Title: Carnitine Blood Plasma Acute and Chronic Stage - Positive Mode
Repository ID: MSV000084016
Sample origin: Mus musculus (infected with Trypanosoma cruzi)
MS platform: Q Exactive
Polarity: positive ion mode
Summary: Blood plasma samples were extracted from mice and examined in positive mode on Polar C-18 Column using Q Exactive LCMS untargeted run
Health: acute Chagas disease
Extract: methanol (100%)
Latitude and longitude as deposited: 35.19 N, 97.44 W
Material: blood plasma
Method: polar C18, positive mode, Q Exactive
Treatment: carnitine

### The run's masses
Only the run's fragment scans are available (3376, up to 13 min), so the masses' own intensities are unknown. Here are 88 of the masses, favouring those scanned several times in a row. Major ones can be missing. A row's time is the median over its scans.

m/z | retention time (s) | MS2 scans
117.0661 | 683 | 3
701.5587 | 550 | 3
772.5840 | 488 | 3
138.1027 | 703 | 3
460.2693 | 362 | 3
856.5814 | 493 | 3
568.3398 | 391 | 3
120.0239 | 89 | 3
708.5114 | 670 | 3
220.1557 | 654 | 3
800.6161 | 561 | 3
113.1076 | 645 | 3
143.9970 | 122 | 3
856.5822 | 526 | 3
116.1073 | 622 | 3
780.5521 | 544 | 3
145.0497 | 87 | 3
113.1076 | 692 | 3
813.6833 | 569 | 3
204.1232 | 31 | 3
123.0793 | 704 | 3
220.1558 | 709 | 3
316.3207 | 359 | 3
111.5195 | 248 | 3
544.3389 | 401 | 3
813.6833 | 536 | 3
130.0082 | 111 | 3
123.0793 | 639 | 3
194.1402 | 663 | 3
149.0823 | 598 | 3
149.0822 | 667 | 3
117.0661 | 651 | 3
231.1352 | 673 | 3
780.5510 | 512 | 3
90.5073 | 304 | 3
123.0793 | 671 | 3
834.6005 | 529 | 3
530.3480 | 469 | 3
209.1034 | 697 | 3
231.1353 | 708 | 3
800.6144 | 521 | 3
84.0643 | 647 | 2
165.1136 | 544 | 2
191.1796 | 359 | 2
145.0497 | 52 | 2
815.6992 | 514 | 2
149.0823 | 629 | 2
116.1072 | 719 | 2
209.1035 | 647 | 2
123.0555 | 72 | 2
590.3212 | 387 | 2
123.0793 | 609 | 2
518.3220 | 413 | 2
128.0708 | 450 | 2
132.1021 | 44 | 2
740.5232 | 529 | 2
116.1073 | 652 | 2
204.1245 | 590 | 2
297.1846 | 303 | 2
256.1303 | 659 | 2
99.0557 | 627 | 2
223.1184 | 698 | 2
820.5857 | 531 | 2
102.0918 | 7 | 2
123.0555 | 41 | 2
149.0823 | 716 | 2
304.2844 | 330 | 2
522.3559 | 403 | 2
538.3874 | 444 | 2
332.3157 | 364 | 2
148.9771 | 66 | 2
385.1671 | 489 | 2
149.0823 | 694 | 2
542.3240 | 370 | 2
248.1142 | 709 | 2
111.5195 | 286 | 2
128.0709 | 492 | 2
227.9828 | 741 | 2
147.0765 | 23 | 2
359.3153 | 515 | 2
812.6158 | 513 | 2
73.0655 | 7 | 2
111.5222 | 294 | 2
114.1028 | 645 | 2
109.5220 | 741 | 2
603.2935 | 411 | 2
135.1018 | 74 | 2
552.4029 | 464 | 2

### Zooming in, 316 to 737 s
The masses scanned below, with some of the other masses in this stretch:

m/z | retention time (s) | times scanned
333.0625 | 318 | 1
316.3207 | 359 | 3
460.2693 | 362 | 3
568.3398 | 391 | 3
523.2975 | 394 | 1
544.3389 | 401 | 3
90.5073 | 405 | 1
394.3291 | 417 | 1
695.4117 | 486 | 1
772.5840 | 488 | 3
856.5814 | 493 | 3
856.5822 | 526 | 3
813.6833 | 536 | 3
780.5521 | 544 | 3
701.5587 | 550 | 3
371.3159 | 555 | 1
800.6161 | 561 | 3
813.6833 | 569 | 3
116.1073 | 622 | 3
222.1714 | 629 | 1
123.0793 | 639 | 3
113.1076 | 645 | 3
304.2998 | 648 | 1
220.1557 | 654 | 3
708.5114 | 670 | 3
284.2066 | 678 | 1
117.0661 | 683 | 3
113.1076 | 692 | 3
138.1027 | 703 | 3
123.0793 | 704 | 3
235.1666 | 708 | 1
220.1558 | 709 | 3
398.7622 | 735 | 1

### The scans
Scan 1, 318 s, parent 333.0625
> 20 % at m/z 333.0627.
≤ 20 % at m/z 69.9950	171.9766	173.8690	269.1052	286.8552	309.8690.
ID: Reads as inorganic or metal-containing ion. This scan alone may not settle the call. Estimated probability 0.78.

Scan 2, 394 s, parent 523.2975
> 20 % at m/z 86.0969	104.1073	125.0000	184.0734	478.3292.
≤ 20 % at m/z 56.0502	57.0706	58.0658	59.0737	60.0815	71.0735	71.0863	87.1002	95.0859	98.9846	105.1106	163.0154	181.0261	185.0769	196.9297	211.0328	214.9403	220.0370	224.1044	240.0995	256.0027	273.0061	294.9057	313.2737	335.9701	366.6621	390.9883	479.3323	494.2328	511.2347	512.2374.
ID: Fragments with one fitting formula: 104.1073 C5H14NO+, 86.0969 C5H12N+, 60.0815 C3H10N+, 58.0658 C3H8N+, 57.0706 C4H9+. Often a marker: 104.1073 (choline); isomers are possible.

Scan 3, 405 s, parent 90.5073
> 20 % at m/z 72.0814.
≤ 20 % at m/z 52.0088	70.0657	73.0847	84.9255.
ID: Unknown.

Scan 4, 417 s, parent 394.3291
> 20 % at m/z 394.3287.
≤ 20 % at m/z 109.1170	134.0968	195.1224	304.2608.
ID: The ion is C22H45NNaO3+. Estimated probability 0.98. Likely class: Fatty Acyls. Another ion of the same compound would help confirm this.
Fragment ions:
- 394.3287 = precursor
- 304.2608 = C18H35NNaO+ (loss of C4H10O2)
- 134.0968 = C9H12N+

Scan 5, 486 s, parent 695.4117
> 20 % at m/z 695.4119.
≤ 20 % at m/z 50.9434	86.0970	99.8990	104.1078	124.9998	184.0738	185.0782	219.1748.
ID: Fragments with one fitting formula: 104.1078 C5H14NO+, 86.0970 C5H12N+.

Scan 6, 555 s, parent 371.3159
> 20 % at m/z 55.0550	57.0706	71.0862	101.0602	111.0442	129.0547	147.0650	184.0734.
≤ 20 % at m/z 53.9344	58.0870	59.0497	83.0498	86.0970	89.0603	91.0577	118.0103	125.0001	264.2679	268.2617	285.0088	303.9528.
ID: Fragments with one fitting formula: 101.0602 C5H9O2+, 89.0603 C4H9O2+, 86.0970 C5H12N+, 83.0498 C5H7O+, 71.0862 C5H11+, 59.0497 C3H7O+, 57.0706 C4H9+, 55.0550 C4H7+.

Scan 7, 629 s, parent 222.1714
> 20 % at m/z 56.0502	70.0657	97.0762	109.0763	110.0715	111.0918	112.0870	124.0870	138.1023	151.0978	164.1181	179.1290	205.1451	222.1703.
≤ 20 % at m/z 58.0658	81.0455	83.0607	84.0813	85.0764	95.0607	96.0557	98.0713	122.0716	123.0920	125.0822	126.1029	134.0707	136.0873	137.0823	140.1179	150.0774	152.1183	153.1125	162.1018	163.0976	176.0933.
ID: Candidate ion formulas, none certain: C11H20N5+, score 0.85. The first would be C11H19N5 as [M+H]+. Under C11H20N5+: fragments: 205.1451 C11H17N4+, 179.1290 C9H15N4+, 164.1181 C9H14N3+, 163.0976 C8H11N4+, 152.1183 C8H14N3+, 151.0978 C7H11N4+, 150.0774 C6H8N5+, 140.1179 C7H14N3+, 138.1023 C7H12N3+, 137.0823 C6H9N4+, 136.0873 C7H10N3+, 134.0707 C7H8N3+, 126.1029 C6H12N3+, 125.0822 C5H9N4+, 124.0870 C6H10N3+, 123.0920 C7H11N2+, 122.0716 C6H8N3+, 112.0870 C5H10N3+, 111.0918 C6H11N2+, 110.0715 C5H8N3+, 109.0763 C6H9N2+, 98.0713 C4H8N3+, 97.0762 C5H9N2+, 96.0557 C4H6N3+, 95.0607 C5H7N2+, 85.0764 C4H9N2+, 84.0813 C5H10N+, 83.0607 C4H7N2+, 81.0455 C4H5N2+, 70.0657 C4H8N+, 58.0658 C3H8N+, 56.0502 C3H6N+. Mass differences fit NH3 to 205.1451, C3H9N to 163.0976.

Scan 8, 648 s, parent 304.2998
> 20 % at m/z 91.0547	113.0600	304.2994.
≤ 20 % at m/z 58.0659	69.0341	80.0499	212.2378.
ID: The ion is C21H38N+.

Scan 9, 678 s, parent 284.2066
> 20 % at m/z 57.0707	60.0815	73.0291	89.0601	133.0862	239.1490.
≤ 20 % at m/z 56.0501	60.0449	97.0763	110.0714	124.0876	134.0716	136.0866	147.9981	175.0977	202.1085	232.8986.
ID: Tentative composition C12H30NO6+. The call may need more than this one scan. Estimated probability 0.65.
Fragment ions:
- 239.1490 = C10H23O6+ (loss of C2H7N)
- 133.0862 = C6H13O3+
- 89.0601 = C4H9O2+
- 73.0291 = C3H5O2+
- 57.0707 = C4H9+

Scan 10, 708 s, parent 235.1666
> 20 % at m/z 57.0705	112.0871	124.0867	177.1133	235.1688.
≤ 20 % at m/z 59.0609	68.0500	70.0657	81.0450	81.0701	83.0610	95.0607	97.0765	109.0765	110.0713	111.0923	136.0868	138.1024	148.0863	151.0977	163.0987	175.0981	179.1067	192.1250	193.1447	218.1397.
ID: Candidate ion formulas, none certain: C11H19N6+, score 0.73. Under C11H19N6+: fragment formulas: 218.1397 C11H16N5+, 193.1447 C10H17N4+, 192.1250 C9H14N5+, 175.0981 C9H11N4+, 163.0987 C8H11N4+, 151.0977 C7H11N4+, 138.1024 C7H12N3+, 136.0868 C7H10N3+, 124.0867 C6H10N3+, 112.0871 C5H10N3+, 111.0923 C6H11N2+, 110.0713 C5H8N3+, 109.0765 C6H9N2+, 97.0765 C5H9N2+, 95.0607 C5H7N2+, 83.0610 C4H7N2+, 81.0701 C6H9+, 81.0450 C4H5N2+, 70.0657 C4H8N+, 68.0500 C4H6N+, 59.0609 C2H7N2+, 57.0705 C4H9+. Mass differences fit NH3 to 218.1397.

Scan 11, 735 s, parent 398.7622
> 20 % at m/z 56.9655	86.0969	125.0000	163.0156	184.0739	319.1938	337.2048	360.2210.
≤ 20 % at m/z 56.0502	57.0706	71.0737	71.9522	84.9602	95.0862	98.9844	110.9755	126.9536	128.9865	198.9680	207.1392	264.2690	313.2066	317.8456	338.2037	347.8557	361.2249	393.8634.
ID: Fragments with one fitting formula: 86.0969 C5H12N+, 57.0706 C4H9+.

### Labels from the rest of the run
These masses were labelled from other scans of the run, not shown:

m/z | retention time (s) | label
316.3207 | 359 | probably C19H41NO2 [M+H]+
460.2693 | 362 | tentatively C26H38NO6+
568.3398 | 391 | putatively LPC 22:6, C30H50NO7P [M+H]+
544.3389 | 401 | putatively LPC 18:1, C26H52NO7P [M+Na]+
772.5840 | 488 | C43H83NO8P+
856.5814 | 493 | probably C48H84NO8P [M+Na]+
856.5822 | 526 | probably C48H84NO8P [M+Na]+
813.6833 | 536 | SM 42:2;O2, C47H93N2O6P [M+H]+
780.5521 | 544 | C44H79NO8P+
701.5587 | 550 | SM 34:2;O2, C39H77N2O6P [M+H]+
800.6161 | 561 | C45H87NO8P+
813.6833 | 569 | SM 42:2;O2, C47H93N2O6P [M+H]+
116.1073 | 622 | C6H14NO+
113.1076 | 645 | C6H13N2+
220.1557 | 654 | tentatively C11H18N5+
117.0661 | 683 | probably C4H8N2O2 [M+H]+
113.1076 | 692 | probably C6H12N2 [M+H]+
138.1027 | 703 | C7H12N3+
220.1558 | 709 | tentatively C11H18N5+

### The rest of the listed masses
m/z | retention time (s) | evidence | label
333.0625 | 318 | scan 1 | probably an inorganic or metal-containing ion
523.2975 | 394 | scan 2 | unknown
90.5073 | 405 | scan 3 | unknown
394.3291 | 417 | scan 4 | probably C22H45NNaO3+
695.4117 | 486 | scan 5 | unknown
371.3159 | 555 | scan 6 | unknown
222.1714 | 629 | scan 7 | unknown
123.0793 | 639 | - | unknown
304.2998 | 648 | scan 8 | probably C21H38N+
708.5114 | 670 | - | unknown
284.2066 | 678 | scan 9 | tentatively C12H30NO6+
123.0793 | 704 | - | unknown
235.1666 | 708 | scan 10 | unknown
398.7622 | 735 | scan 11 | unknown